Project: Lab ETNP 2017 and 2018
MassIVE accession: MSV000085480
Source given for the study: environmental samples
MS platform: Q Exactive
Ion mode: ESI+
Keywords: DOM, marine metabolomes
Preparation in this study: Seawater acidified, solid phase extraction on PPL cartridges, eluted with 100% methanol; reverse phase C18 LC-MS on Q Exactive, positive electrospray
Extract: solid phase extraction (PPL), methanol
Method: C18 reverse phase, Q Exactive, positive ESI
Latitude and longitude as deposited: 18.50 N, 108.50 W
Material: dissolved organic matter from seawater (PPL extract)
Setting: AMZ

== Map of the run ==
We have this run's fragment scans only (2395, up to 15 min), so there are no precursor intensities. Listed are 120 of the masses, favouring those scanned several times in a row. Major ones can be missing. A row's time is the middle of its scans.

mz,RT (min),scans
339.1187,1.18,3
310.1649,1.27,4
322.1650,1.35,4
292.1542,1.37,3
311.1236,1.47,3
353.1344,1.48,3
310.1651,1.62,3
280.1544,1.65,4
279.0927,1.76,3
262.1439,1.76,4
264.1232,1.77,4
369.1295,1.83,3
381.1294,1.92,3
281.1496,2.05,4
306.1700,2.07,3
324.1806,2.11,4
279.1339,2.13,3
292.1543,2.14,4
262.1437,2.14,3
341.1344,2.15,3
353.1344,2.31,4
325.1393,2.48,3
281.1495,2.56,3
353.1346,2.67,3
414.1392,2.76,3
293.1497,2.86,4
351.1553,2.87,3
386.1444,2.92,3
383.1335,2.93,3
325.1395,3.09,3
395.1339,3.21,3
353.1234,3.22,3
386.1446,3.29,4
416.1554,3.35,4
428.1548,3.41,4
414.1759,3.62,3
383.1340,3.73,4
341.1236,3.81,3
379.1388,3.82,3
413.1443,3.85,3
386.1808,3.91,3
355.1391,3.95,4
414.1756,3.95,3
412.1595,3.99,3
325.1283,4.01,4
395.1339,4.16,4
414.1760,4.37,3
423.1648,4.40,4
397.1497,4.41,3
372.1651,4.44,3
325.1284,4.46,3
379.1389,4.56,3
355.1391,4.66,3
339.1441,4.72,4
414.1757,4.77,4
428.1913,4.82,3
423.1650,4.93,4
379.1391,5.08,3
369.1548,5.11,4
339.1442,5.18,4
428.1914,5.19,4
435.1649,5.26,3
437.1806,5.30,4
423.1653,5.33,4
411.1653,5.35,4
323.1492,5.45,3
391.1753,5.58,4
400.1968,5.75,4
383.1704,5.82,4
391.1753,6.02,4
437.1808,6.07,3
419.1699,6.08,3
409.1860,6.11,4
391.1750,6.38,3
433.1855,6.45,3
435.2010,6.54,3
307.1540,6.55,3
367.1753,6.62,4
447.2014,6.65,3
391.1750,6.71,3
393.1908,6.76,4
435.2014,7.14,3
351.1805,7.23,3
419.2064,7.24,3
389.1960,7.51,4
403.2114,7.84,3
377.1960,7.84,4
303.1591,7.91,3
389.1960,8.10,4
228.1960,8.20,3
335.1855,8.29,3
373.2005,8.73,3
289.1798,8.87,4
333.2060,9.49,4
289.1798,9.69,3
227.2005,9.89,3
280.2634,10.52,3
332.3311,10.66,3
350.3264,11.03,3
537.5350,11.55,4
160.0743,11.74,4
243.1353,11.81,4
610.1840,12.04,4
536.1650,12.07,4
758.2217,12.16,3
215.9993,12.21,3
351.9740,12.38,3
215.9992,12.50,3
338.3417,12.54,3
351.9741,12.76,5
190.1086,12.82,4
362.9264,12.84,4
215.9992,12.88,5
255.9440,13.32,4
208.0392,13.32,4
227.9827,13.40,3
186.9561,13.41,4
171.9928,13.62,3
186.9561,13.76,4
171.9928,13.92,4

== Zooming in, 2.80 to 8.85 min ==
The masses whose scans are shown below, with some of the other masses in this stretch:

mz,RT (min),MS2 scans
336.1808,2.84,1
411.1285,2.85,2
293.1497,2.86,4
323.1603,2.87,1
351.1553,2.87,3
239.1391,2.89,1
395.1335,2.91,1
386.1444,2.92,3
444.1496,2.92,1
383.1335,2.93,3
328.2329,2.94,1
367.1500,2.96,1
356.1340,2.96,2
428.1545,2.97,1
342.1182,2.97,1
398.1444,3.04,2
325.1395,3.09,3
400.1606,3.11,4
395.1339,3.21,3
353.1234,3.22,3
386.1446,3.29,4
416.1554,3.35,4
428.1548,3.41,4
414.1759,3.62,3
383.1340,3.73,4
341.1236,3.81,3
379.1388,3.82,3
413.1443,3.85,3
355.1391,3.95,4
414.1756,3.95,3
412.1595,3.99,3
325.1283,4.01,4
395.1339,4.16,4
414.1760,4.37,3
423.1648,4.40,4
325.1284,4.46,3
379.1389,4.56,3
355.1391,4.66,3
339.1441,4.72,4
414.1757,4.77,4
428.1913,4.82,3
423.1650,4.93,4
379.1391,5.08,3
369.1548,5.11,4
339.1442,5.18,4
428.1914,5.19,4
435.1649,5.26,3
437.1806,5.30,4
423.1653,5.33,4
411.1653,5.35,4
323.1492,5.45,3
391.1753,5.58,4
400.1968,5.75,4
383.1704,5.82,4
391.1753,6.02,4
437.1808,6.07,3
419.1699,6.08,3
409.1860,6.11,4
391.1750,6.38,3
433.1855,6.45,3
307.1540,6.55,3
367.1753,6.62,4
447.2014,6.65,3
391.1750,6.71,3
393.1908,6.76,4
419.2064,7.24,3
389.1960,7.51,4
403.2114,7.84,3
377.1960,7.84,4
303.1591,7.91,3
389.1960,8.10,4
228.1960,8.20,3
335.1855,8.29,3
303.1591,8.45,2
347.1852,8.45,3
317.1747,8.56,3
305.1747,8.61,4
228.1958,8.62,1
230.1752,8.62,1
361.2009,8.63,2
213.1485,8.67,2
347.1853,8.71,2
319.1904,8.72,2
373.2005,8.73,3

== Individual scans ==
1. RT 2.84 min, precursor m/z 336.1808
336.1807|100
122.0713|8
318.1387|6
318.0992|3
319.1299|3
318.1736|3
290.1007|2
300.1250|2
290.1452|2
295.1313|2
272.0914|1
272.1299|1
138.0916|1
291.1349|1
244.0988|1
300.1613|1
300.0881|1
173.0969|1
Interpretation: Ion formula probably C18H26NO5+. A better scan would help confirm this.

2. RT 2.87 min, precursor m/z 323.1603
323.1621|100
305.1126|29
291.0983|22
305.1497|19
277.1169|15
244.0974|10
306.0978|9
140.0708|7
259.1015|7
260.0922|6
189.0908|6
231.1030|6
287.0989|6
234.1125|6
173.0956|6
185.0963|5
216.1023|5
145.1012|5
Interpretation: Ion formula probably C16H23N2O5+. A better scan would help confirm this.
Peaks: m/z 140.0708 C7H10NO2+ (loss of C9H13NO3) | m/z 145.1012 C11H13+ (loss of C5H10N2O5) | m/z 185.0963 C13H13O+ (loss of C3H10N2O4) | m/z 189.0908 C12H13O2+ (loss of C4H10N2O3) | m/z 216.1023 C13H14NO2+ (loss of C3H9NO3) | m/z 234.1125 C13H16NO3+ (loss of C3H7NO2) | m/z 244.0974 C14H14NO3+ | m/z 260.0922 C14H14NO4+ | m/z 305.1497 C16H21N2O4+ (loss of H2O) | m/z 323.1621 C16H23N2O5+ (precursor)

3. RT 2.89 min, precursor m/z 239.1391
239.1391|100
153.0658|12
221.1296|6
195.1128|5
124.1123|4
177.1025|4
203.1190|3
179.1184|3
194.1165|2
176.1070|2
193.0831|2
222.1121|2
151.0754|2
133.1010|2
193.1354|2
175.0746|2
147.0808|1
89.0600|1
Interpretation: Likely formula C12H18N2O3 ([M+H]+, ion C12H19N2O3+).
Peaks: m/z 124.1123 C8H14N+ (loss of C4H5NO3) | m/z 133.1010 C10H13+ (loss of C2H6N2O3) | m/z 147.0808 C10H11O+ (loss of C2H8N2O2) | m/z 151.0754 C9H11O2+ (loss of C3H8N2O) | m/z 153.0658 C7H9N2O2+ (loss of C5H10O) | m/z 175.0746 C11H11O2+ | m/z 176.1070 C11H14NO+ (loss of CH5NO2) | m/z 177.1025 C10H13N2O+ (loss of C2H6O2) | m/z 179.1184 C10H15N2O+ (loss of C2H4O2) | m/z 195.1128 C10H15N2O2+ (loss of C2H4O) | m/z 222.1121 C12H16NO3+ (loss of NH3) | m/z 239.1391 C12H19N2O3+ (precursor)

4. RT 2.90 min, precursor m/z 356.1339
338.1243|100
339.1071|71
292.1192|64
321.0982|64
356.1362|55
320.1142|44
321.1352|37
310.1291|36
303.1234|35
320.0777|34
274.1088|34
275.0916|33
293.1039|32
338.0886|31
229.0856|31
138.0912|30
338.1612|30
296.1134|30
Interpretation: Ion formula probably C16H22NO8+.
Peaks: m/z 138.0912 C8H12NO+ | m/z 229.0856 C14H13O3+ | m/z 275.0916 C15H15O5+ | m/z 296.1134 C14H18NO6+ (loss of C2H4O2) | m/z 310.1291 C15H20NO6+ (loss of CH2O2) | m/z 338.1243 C16H20NO7+ (loss of H2O) | m/z 339.1071 C16H19O8+ (loss of NH3) | m/z 356.1362 C16H22NO8+ (precursor)

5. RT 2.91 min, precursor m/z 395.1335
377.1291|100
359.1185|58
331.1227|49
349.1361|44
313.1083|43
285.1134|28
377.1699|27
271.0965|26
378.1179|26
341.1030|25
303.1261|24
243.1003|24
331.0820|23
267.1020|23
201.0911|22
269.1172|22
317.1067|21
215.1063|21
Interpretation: Neutral losses: 3 H2O to 341.1030. Formula: undetermined. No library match.

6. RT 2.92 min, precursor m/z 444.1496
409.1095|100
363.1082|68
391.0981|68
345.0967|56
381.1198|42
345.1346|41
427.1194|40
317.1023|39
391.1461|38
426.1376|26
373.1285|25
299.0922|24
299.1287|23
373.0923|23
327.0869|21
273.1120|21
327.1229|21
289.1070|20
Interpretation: Likely formula C19H22O11 ([M+NH4]+, ion C19H26NO11+).
Peaks: m/z 273.1120 C16H17O4+ (loss of C3H9NO7) | m/z 289.1070 C16H17O5+ (loss of C3H9NO6) | m/z 299.0922 C17H15O5+ | m/z 299.1287 C18H19O4+ | m/z 317.1023 C17H17O6+ | m/z 327.0869 C18H15O6+ | m/z 345.0967 C18H17O7+ | m/z 363.1082 C18H19O8+ | m/z 373.0923 C19H17O8+

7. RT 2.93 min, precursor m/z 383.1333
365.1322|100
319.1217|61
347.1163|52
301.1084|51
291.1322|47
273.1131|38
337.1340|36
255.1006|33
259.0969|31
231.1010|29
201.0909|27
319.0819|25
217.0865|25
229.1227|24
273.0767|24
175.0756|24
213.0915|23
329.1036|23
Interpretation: Formula: undetermined. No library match.

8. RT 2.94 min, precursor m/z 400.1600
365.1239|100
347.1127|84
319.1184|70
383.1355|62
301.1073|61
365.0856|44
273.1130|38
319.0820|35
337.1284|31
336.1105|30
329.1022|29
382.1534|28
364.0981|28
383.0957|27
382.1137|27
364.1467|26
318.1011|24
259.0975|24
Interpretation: Neutral losses: H2O + NH3 to 365.1239. Candidate ion formulas, none certain: C18H26NO9+, score 0.85. If C18H26NO9+: fragments: 365.1239 C18H21O8+, 347.1127 C18H19O7+, 337.1284 C17H21O7+, 329.1022 C18H17O6+, 319.1184 C17H19O6+, 319.0820 C16H15O7+, 301.1073 C17H17O5+, 273.1130 C16H17O4+, 259.0975 C15H15O4+. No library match.

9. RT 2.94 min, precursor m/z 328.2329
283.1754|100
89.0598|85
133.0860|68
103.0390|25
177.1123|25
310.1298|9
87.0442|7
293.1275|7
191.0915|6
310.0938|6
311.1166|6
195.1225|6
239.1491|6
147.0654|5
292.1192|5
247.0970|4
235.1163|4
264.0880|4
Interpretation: Likely formula C14H30O7 ([M+NH4]+, ion C14H34NO7+). Likely class: Organooxygen compounds.
Peaks: m/z 87.0442 C4H7O2+ | m/z 89.0598 C4H9O2+ | m/z 103.0390 C4H7O3+ | m/z 133.0860 C6H13O3+ | m/z 147.0654 C6H11O4+ | m/z 177.1123 C8H17O4+ | m/z 195.1225 C8H19O5+ (loss of C6H15NO2) | m/z 239.1491 C10H23O6+ (loss of C4H11NO) | m/z 283.1754 C12H27O7+ (loss of C2H7N)
Structure candidates for C14H30O7 [M+NH4]+, most likely first: 38% CCOCCOCCOCCOCCOCCOCCO | 4% CCC(O)COCCOCCOCCOCCOCCO | 58% something else

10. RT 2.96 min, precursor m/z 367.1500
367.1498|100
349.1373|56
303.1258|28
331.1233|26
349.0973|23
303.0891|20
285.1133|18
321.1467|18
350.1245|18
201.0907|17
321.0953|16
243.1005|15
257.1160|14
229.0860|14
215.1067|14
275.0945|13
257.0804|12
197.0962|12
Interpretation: Ion formula probably C17H23N2O7+. A better scan would help confirm this.

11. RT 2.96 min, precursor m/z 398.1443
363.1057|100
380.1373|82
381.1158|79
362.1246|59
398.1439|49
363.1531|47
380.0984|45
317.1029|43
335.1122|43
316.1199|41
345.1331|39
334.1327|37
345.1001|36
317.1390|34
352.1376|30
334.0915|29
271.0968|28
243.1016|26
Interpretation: Composition C18H24NO9+; not identified further.

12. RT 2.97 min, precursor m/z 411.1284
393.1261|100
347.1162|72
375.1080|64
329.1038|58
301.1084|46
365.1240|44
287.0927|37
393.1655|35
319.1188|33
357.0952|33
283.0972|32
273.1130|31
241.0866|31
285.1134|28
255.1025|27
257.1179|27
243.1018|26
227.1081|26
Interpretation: Likely formula C19H22O10 ([M+H]+, ion C19H23O10+).
Peaks: m/z 241.0866 C15H13O3+ (loss of C4H10O7) | m/z 243.1018 C15H15O3+ (loss of C4H8O7) | m/z 255.1025 C16H15O3+ (loss of C3H8O7) | m/z 257.1179 C16H17O3+ (loss of C3H6O7) | m/z 273.1130 C16H17O4+ (loss of C3H6O6) | m/z 283.0972 C17H15O4+ | m/z 365.1240 C18H21O8+ (loss of CH2O2) | m/z 375.1080 C19H19O8+ (loss of 2 H2O)

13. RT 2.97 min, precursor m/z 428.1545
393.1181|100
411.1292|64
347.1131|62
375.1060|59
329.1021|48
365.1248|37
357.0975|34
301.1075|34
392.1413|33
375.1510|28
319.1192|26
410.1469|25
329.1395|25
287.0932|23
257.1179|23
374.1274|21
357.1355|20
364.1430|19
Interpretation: Likely formula C19H22O10 ([M+NH4]+, ion C19H26NO10+).
Peaks: m/z 257.1179 C16H17O3+ (loss of C3H9NO7) | m/z 301.1075 C17H17O5+ | m/z 329.1021 C18H17O6+ | m/z 347.1131 C18H19O7+ | m/z 357.0975 C19H17O7+ | m/z 393.1181 C19H21O9+ (loss of H2O + NH3) | m/z 411.1292 C19H23O10+ (loss of NH3)

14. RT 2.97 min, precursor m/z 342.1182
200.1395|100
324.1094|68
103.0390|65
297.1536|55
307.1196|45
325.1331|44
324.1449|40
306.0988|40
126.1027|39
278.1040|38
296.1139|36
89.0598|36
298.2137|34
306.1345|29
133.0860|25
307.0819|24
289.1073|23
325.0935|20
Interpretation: Ion formula probably C15H20NO8+.

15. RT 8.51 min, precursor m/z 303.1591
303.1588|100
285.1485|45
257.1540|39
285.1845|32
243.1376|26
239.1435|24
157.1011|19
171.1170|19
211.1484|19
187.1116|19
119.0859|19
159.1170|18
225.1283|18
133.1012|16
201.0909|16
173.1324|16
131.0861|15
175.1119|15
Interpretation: Composition C18H23O4+; not identified further.
Peaks: m/z 119.0859 C9H11+ (loss of C9H12O4) | m/z 131.0861 C10H11+ (loss of C8H12O4) | m/z 133.1012 C10H13+ (loss of C8H10O4) | m/z 157.1011 C12H13+ (loss of C6H10O4) | m/z 159.1170 C12H15+ (loss of C6H8O4) | m/z 171.1170 C13H15+ (loss of C5H8O4) | m/z 173.1324 C13H17+ (loss of C5H6O4) | m/z 175.1119 C12H15O+ (loss of C6H8O3) | m/z 187.1116 C13H15O+ (loss of C5H8O3) | m/z 201.0909 C13H13O2+ (loss of C5H10O2) | m/z 211.1484 C16H19+ (loss of C2H4O4) | m/z 225.1283 C16H17O+ (loss of C2H6O3) | m/z 239.1435 C17H19O+ (loss of CH2O2 + H2O) | m/z 243.1376 C16H19O2+ (loss of C2H4O2) | m/z 257.1540 C17H21O2+ (loss of CH2O2) | m/z 285.1485 C18H21O3+ (loss of H2O) | m/z 303.1588 C18H23O4+ (precursor)

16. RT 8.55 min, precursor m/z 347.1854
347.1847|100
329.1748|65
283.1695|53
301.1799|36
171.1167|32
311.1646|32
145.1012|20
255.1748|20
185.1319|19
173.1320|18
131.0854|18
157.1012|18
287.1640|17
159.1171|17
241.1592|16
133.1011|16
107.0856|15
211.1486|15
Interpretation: Composition C20H27O5+; not identified further.
Peaks: m/z 107.0856 C8H11+ | m/z 131.0854 C10H11+ | m/z 133.1011 C10H13+ | m/z 145.1012 C11H13+ | m/z 157.1012 C12H13+ (loss of C8H14O5) | m/z 159.1171 C12H15+ (loss of C8H12O5) | m/z 171.1167 C13H15+ (loss of C7H12O5) | m/z 173.1320 C13H17+ (loss of C7H10O5) | m/z 185.1319 C14H17+ (loss of C6H10O5) | m/z 211.1486 C16H19+ (loss of C4H8O5) | m/z 241.1592 C17H21O+ (loss of C3H6O4) | m/z 255.1748 C18H23O+ (loss of C2H4O4) | m/z 283.1695 C19H23O2+ (loss of CH2O2 + H2O) | m/z 287.1640 C18H23O3+ (loss of C2H4O2) | m/z 301.1799 C19H25O3+ (loss of CH2O2) | m/z 311.1646 C20H23O3+ (loss of 2 H2O) | m/z 329.1748 C20H25O4+ (loss of H2O) | m/z 347.1847 C20H27O5+ (precursor)

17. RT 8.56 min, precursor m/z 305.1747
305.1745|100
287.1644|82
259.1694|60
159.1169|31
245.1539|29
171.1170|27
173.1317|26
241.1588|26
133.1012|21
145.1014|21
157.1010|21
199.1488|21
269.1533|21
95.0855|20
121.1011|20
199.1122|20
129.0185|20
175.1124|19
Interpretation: Composition C18H25O4+; not identified further.
Peaks: m/z 95.0855 C7H11+ | m/z 121.1011 C9H13+ (loss of C9H12O4) | m/z 129.0185 C5H5O4+ (loss of C13H20) | m/z 133.1012 C10H13+ (loss of C8H12O4) | m/z 145.1014 C11H13+ (loss of C7H12O4) | m/z 157.1010 C12H13+ (loss of C6H12O4) | m/z 159.1169 C12H15+ (loss of C6H10O4) | m/z 171.1170 C13H15+ (loss of C5H10O4) | m/z 173.1317 C13H17+ (loss of C5H8O4) | m/z 175.1124 C12H15O+ (loss of C6H10O3) | m/z 199.1122 C14H15O+ (loss of C4H10O3) | m/z 199.1488 C15H19+ (loss of C3H6O4) | m/z 241.1588 C17H21O+ (loss of CH2O2 + H2O) | m/z 245.1539 C16H21O2+ (loss of C2H4O2) | m/z 259.1694 C17H23O2+ (loss of CH2O2) | m/z 269.1533 C18H21O2+ (loss of 2 H2O) | m/z 287.1644 C18H23O3+ (loss of H2O) | m/z 305.1745 C18H25O4+ (precursor)

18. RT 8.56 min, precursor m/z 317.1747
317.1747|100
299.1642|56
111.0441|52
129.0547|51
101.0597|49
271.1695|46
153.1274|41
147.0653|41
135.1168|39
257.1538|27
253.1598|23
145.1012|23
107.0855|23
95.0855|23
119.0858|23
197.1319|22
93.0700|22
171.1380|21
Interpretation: Composition C19H25O4+; not identified further.
Peaks: m/z 93.0700 C7H9+ | m/z 95.0855 C7H11+ | m/z 101.0597 C5H9O2+ | m/z 107.0855 C8H11+ | m/z 111.0441 C6H7O2+ | m/z 119.0858 C9H11+ (loss of C10H14O4) | m/z 129.0547 C6H9O3+ (loss of C13H16O) | m/z 135.1168 C10H15+ (loss of C9H10O4) | m/z 145.1012 C11H13+ (loss of C8H12O4) | m/z 147.0653 C6H11O4+ (loss of C13H14) | m/z 153.1274 C10H17O+ (loss of C9H8O3) | m/z 171.1380 C10H19O2+ (loss of C9H6O2) | m/z 197.1319 C15H17+ (loss of C4H8O4) | m/z 257.1538 C17H21O2+ (loss of C2H4O2) | m/z 271.1695 C18H23O2+ (loss of CH2O2) | m/z 299.1642 C19H23O3+ (loss of H2O) | m/z 317.1747 C19H25O4+ (precursor)

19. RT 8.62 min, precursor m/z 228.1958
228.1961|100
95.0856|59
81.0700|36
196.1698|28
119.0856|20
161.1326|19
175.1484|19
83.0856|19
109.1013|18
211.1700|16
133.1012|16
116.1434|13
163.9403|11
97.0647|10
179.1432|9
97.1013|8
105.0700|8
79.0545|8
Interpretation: Composition C13H26NO2+; not identified further.
Peaks: m/z 79.0545 C6H7+ | m/z 81.0700 C6H9+ (loss of C7H17NO2) | m/z 83.0856 C6H11+ (loss of C7H15NO2) | m/z 95.0856 C7H11+ (loss of C6H15NO2) | m/z 97.0647 C6H9O+ (loss of C7H17NO) | m/z 97.1013 C7H13+ (loss of C6H13NO2) | m/z 105.0700 C8H9+ | m/z 109.1013 C8H13+ (loss of C5H13NO2) | m/z 116.1434 C7H18N+ (loss of C6H8O2) | m/z 119.0856 C9H11+ | m/z 133.1012 C10H13+ | m/z 161.1326 C12H17+ | m/z 175.1484 C13H19+ (loss of 2 H2O + NH3) | m/z 179.1432 C12H19O+ | m/z 196.1698 C12H22NO+ (loss of CH4O) | m/z 211.1700 C13H23O2+ (loss of NH3) | m/z 228.1961 C13H26NO2+ (precursor)

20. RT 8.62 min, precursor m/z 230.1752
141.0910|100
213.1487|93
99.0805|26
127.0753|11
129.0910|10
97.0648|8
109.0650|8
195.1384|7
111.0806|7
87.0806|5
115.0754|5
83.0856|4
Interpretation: Likely formula C12H20O3 ([M+NH4]+, ion C12H24NO3+).
Peaks: m/z 83.0856 C6H11+ (loss of C6H13NO3) | m/z 87.0806 C5H11O+ (loss of C7H13NO2) | m/z 97.0648 C6H9O+ (loss of C6H15NO2) | m/z 99.0805 C6H11O+ (loss of C6H13NO2) | m/z 109.0650 C7H9O+ | m/z 111.0806 C7H11O+ (loss of C5H13NO2) | m/z 115.0754 C6H11O2+ (loss of C6H13NO) | m/z 127.0753 C7H11O2+ (loss of C5H13NO) | m/z 129.0910 C7H13O2+ (loss of C5H11NO) | m/z 141.0910 C8H13O2+ (loss of C4H11NO) | m/z 195.1384 C12H19O2+ (loss of H2O + NH3) | m/z 213.1487 C12H21O3+ (loss of NH3)

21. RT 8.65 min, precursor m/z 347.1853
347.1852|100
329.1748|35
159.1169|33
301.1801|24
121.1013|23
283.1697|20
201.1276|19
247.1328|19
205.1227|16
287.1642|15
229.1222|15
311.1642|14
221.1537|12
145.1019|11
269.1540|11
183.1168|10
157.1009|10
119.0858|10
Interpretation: Composition C20H27O5+; not identified further.
Peaks: m/z 119.0858 C9H11+ | m/z 121.1013 C9H13+ | m/z 145.1019 C11H13+ | m/z 157.1009 C12H13+ (loss of C8H14O5) | m/z 159.1169 C12H15+ (loss of C8H12O5) | m/z 183.1168 C14H15+ (loss of C6H12O5) | m/z 201.1276 C14H17O+ (loss of C6H10O4) | m/z 205.1227 C13H17O2+ (loss of C7H10O3) | m/z 221.1537 C14H21O2+ (loss of C6H6O3) | m/z 229.1222 C15H17O2+ (loss of C5H10O3) | m/z 247.1328 C15H19O3+ (loss of C5H8O2) | m/z 269.1540 C18H21O2+ (loss of C2H6O3) | m/z 283.1697 C19H23O2+ (loss of CH2O2 + H2O) | m/z 287.1642 C18H23O3+ (loss of C2H4O2) | m/z 301.1801 C19H25O3+ (loss of CH2O2) | m/z 311.1642 C20H23O3+ (loss of 2 H2O) | m/z 329.1748 C20H25O4+ (loss of H2O) | m/z 347.1852 C20H27O5+ (precursor)

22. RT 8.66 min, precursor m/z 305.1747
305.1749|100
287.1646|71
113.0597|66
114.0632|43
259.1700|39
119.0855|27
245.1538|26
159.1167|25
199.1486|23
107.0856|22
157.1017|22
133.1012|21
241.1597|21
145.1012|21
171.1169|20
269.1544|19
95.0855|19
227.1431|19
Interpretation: Composition C18H25O4+; not identified further.
Peaks: m/z 95.0855 C7H11+ | m/z 107.0856 C8H11+ (loss of C10H14O4) | m/z 113.0597 C6H9O2+ (loss of C12H16O2) | m/z 119.0855 C9H11+ (loss of C9H14O4) | m/z 133.1012 C10H13+ (loss of C8H12O4) | m/z 145.1012 C11H13+ (loss of C7H12O4) | m/z 157.1017 C12H13+ (loss of C6H12O4) | m/z 159.1167 C12H15+ (loss of C6H10O4) | m/z 171.1169 C13H15+ (loss of C5H10O4) | m/z 199.1486 C15H19+ (loss of C3H6O4) | m/z 227.1431 C16H19O+ (loss of C2H6O3) | m/z 241.1597 C17H21O+ (loss of CH2O2 + H2O) | m/z 245.1538 C16H21O2+ (loss of C2H4O2) | m/z 259.1700 C17H23O2+ (loss of CH2O2) | m/z 269.1544 C18H21O2+ (loss of 2 H2O) | m/z 287.1646 C18H23O3+ (loss of H2O) | m/z 305.1749 C18H25O4+ (precursor)

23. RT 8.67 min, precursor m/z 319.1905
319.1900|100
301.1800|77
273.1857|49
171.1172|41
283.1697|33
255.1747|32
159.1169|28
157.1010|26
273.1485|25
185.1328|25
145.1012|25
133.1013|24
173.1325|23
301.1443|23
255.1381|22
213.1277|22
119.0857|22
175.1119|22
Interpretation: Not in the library, but it fragments like parthenolide (C=C1C(=O)OC2C1CCC(C)=CCCC1(C)OC21) offset by +70.0419 = +C4H6O. (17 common, 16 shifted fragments) So [M+H]+ of C19H26O4. Treat the relationship as a lead only.
Peaks: m/z 119.0857 C9H11+ | m/z 133.1013 C10H13+ (loss of C9H14O4) | m/z 145.1012 C11H13+ (loss of C8H14O4) | m/z 157.1010 C12H13+ (loss of C7H14O4) | m/z 159.1169 C12H15+ (loss of C7H12O4) | m/z 171.1172 C13H15+ (loss of C6H12O4) | m/z 175.1119 C12H15O+ (loss of C7H12O3) | m/z 185.1328 C14H17+ (loss of C5H10O4) | m/z 213.1277 C15H17O+ (loss of C4H10O3) | m/z 255.1747 C18H23O+ (loss of CH2O2 + H2O) | m/z 273.1485 C17H21O3+ (loss of C2H6O) | m/z 273.1857 C18H25O2+ (loss of CH2O2) | m/z 283.1697 C19H23O2+ (loss of 2 H2O) | m/z 301.1800 C19H25O3+ (loss of H2O) | m/z 319.1900 C19H27O4+ (precursor)

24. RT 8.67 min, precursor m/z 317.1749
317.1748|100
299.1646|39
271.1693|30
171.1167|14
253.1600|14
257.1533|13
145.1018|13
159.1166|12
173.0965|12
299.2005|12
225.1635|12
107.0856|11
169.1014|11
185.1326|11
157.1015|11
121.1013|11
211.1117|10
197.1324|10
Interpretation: Composition C19H25O4+; not identified further.
Peaks: m/z 107.0856 C8H11+ | m/z 121.1013 C9H13+ (loss of C10H12O4) | m/z 145.1018 C11H13+ (loss of C8H12O4) | m/z 157.1015 C12H13+ (loss of C7H12O4) | m/z 159.1166 C12H15+ (loss of C7H10O4) | m/z 169.1014 C13H13+ (loss of C6H12O4) | m/z 171.1167 C13H15+ (loss of C6H10O4) | m/z 185.1326 C14H17+ (loss of C5H8O4) | m/z 197.1324 C15H17+ (loss of C4H8O4) | m/z 211.1117 C15H15O+ (loss of C4H10O3) | m/z 225.1635 C17H21+ (loss of C2H4O4) | m/z 257.1533 C17H21O2+ (loss of C2H4O2) | m/z 271.1693 C18H23O2+ (loss of CH2O2) | m/z 299.1646 C19H23O3+ (loss of H2O) | m/z 317.1748 C19H25O4+ (precursor)

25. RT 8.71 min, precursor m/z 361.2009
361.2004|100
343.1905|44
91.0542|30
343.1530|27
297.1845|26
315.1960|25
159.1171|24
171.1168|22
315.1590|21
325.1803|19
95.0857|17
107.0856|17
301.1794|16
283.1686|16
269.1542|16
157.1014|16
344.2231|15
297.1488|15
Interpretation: Composition C21H29O5+; not identified further.
Peaks: m/z 91.0542 C7H7+ | m/z 95.0857 C7H11+ | m/z 107.0856 C8H11+ | m/z 157.1014 C12H13+ | m/z 159.1171 C12H15+ | m/z 171.1168 C13H15+ (loss of C8H14O5) | m/z 269.1542 C18H21O2+ (loss of C3H8O3) | m/z 283.1686 C19H23O2+ (loss of C2H6O3) | m/z 297.1488 C19H21O3+ | m/z 297.1845 C20H25O2+ (loss of CH2O2 + H2O) | m/z 301.1794 C19H25O3+ (loss of C2H4O2) | m/z 315.1590 C19H23O4+ (loss of C2H6O) | m/z 315.1960 C20H27O3+ (loss of CH2O2) | m/z 325.1803 C21H25O3+ (loss of 2 H2O) | m/z 343.1905 C21H27O4+ (loss of H2O) | m/z 361.2004 C21H29O5+ (precursor)

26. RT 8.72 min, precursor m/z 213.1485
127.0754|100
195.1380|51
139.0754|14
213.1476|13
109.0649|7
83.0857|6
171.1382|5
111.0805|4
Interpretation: Comes out with scan 20, and the two masses fit one molecule, C12H20O3, as [M+NH4]+ there and [M+H]+ here. The ion is then C12H21O3+.
Peaks: m/z 83.0857 C6H11+ (loss of C6H10O3) | m/z 109.0649 C7H9O+ (loss of C5H12O2) | m/z 111.0805 C7H11O+ (loss of C5H10O2) | m/z 127.0754 C7H11O2+ (loss of C5H10O) | m/z 139.0754 C8H11O2+ (loss of C4H10O) | m/z 171.1382 C10H19O2+ (loss of C2H2O) | m/z 195.1380 C12H19O2+ (loss of H2O) | m/z 213.1476 C12H21O3+ (precursor)

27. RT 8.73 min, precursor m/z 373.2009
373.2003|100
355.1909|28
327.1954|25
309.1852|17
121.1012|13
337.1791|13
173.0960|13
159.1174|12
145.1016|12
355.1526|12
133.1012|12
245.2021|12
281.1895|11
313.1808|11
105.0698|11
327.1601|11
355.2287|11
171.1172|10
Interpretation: Ion formula probably C22H29O5+.
Peaks: m/z 105.0698 C8H9+ | m/z 121.1012 C9H13+ | m/z 133.1012 C10H13+ | m/z 145.1016 C11H13+ | m/z 159.1174 C12H15+ | m/z 171.1172 C13H15+ | m/z 281.1895 C20H25O+ (loss of C2H4O4) | m/z 309.1852 C21H25O2+ (loss of CH2O2 + H2O) | m/z 313.1808 C20H25O3+ (loss of C2H4O2) | m/z 327.1601 C20H23O4+ (loss of C2H6O) | m/z 327.1954 C21H27O3+ (loss of CH2O2) | m/z 337.1791 C22H25O3+ (loss of 2 H2O) | m/z 355.1909 C22H27O4+ (loss of H2O) | m/z 373.2003 C22H29O5+ (precursor)

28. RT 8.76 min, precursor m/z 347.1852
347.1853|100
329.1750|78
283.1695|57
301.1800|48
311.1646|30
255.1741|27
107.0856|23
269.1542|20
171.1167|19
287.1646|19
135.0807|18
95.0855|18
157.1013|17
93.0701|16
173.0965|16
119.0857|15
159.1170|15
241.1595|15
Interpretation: Composition C20H27O5+; not identified further.
Peaks: m/z 93.0701 C7H9+ | m/z 95.0855 C7H11+ | m/z 107.0856 C8H11+ | m/z 119.0857 C9H11+ | m/z 135.0807 C9H11O+ | m/z 157.1013 C12H13+ (loss of C8H14O5) | m/z 159.1170 C12H15+ (loss of C8H12O5) | m/z 171.1167 C13H15+ (loss of C7H12O5) | m/z 241.1595 C17H21O+ (loss of C3H6O4) | m/z 255.1741 C18H23O+ (loss of C2H4O4) | m/z 269.1542 C18H21O2+ (loss of C2H6O3) | m/z 283.1695 C19H23O2+ (loss of CH2O2 + H2O) | m/z 287.1646 C18H23O3+ (loss of C2H4O2) | m/z 301.1800 C19H25O3+ (loss of CH2O2) | m/z 311.1646 C20H23O3+ (loss of 2 H2O) | m/z 329.1750 C20H25O4+ (loss of H2O) | m/z 347.1853 C20H27O5+ (precursor)

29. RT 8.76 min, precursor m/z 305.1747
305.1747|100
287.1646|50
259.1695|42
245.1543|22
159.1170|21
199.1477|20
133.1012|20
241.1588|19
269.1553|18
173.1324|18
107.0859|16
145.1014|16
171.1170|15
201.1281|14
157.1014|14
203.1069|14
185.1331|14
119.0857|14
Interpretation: Composition C18H25O4+; not identified further.
Peaks: m/z 107.0859 C8H11+ (loss of C10H14O4) | m/z 119.0857 C9H11+ (loss of C9H14O4) | m/z 133.1012 C10H13+ (loss of C8H12O4) | m/z 145.1014 C11H13+ (loss of C7H12O4) | m/z 157.1014 C12H13+ (loss of C6H12O4) | m/z 159.1170 C12H15+ (loss of C6H10O4) | m/z 171.1170 C13H15+ (loss of C5H10O4) | m/z 173.1324 C13H17+ (loss of C5H8O4) | m/z 185.1331 C14H17+ (loss of C4H8O4) | m/z 199.1477 C15H19+ (loss of C3H6O4) | m/z 201.1281 C14H17O+ (loss of C4H8O3) | m/z 203.1069 C13H15O2+ (loss of C5H10O2) | m/z 241.1588 C17H21O+ (loss of CH2O2 + H2O) | m/z 245.1543 C16H21O2+ (loss of C2H4O2) | m/z 259.1695 C17H23O2+ (loss of CH2O2) | m/z 287.1646 C18H23O3+ (loss of H2O) | m/z 305.1747 C18H25O4+ (precursor)

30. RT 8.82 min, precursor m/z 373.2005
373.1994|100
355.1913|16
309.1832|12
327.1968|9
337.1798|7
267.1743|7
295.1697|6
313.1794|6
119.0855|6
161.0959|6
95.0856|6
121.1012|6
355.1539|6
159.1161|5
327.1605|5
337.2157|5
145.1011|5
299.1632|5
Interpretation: Composition C22H29O5+; not identified further.
Peaks: m/z 95.0856 C7H11+ | m/z 119.0855 C9H11+ | m/z 121.1012 C9H13+ | m/z 145.1011 C11H13+ | m/z 159.1161 C12H15+ | m/z 161.0959 C11H13O+ | m/z 267.1743 C19H23O+ (loss of C3H6O4) | m/z 295.1697 C20H23O2+ (loss of C2H6O3) | m/z 313.1794 C20H25O3+ (loss of C2H4O2) | m/z 337.1798 C22H25O3+ (loss of 2 H2O) | m/z 355.1913 C22H27O4+ (loss of H2O) | m/z 373.1994 C22H29O5+ (precursor)
Structure candidates for C22H28O5 [M+H]+, most likely first: 12% meprednisone, CC1CC2C3CCC4=CC(=O)C=CC4(C)C3C(=O)CC2(C)C1(O)C(=O)CO | 88% something else

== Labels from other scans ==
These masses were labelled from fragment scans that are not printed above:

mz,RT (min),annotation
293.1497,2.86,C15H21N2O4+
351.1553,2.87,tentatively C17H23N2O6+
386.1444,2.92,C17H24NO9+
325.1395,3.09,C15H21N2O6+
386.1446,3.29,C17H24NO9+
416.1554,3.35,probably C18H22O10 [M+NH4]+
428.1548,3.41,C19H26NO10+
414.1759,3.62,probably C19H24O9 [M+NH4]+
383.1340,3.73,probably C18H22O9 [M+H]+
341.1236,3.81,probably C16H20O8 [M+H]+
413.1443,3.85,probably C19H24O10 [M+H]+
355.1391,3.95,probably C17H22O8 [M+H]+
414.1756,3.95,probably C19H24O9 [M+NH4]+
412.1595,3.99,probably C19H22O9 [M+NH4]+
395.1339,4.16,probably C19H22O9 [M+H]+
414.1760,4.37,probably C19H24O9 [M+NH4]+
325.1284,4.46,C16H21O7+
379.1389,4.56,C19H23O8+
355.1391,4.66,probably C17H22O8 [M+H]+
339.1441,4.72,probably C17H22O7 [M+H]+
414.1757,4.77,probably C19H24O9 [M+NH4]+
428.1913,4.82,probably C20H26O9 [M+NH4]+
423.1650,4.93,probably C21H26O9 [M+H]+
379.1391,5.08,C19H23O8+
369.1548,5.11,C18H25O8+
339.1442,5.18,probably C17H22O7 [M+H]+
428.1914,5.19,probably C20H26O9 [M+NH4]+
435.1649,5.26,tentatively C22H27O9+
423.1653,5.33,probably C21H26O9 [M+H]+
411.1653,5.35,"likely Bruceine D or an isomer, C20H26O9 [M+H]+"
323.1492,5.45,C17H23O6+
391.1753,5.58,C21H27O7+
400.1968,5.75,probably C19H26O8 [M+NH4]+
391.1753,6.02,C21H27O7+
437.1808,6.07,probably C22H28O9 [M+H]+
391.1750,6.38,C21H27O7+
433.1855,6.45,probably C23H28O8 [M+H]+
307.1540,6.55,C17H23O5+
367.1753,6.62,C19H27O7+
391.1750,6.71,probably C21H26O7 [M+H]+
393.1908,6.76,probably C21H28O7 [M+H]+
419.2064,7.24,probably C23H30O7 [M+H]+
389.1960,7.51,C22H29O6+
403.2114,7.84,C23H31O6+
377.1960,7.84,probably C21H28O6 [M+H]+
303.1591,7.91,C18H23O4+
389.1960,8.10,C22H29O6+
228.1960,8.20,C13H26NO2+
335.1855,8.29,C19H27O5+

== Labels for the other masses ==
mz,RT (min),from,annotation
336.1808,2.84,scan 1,tentatively C18H26NO5+
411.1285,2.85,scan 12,probably C19H22O10 [M+H]+
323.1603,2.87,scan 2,tentatively C16H23N2O5+
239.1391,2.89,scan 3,probably C12H18N2O3 [M+H]+
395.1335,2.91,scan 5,not assigned
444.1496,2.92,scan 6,probably C19H22O11 [M+NH4]+
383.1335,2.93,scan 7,not assigned
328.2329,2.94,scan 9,probably C14H30O7 [M+NH4]+
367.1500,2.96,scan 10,tentatively C17H23N2O7+
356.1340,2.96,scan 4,tentatively C16H22NO8+
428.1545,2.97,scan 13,probably C19H22O10 [M+NH4]+
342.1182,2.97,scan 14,tentatively C15H20NO8+
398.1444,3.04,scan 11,probably C18H24NO9+
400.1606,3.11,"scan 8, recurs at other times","not assigned (perhaps background, or a peak's tail)"
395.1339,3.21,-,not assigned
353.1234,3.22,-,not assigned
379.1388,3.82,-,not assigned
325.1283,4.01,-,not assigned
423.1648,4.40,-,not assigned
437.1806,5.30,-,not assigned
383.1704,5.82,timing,probably [M+H]+ of the molecule that gives 400.1968 (C19H26O8)
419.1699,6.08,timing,probably [M+H-H2O]+ of the molecule that gives 437.1808 (C22H28O9)
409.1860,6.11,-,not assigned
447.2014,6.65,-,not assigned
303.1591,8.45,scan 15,C18H23O4+
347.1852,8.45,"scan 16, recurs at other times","C20H27O5+ (perhaps background, or a peak's tail)"
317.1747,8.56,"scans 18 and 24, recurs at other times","C19H25O4+ (perhaps background, or a peak's tail)"
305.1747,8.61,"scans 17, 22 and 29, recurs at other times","C18H25O4+ (perhaps background, or a peak's tail)"
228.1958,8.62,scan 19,C13H26NO2+
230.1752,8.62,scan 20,probably C12H20O3 [M+NH4]+
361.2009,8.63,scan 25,C21H29O5+
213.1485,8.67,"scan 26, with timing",probably [M+H]+ of the molecule that gives 230.1752 (C12H20O3)
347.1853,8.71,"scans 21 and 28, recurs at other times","C20H27O5+ (perhaps background, or a peak's tail)"
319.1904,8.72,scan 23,probably C19H26O4 [M+H]+
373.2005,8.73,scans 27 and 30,tentatively C22H29O5+

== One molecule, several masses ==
- At 5.75 min, 2 masses probably come from one molecule, C19H26O8: 400.1968 [M+NH4]+ and 383.1704 [M+H]+.
- At 6.07 min, 2 masses probably come from one molecule, C22H28O9: 437.1808 [M+H]+ and 419.1699 [M+H-H2O]+.
- At 8.62 min, 2 masses probably come from one molecule, C12H20O3: 230.1752 [M+NH4]+ and 213.1485 [M+H]+.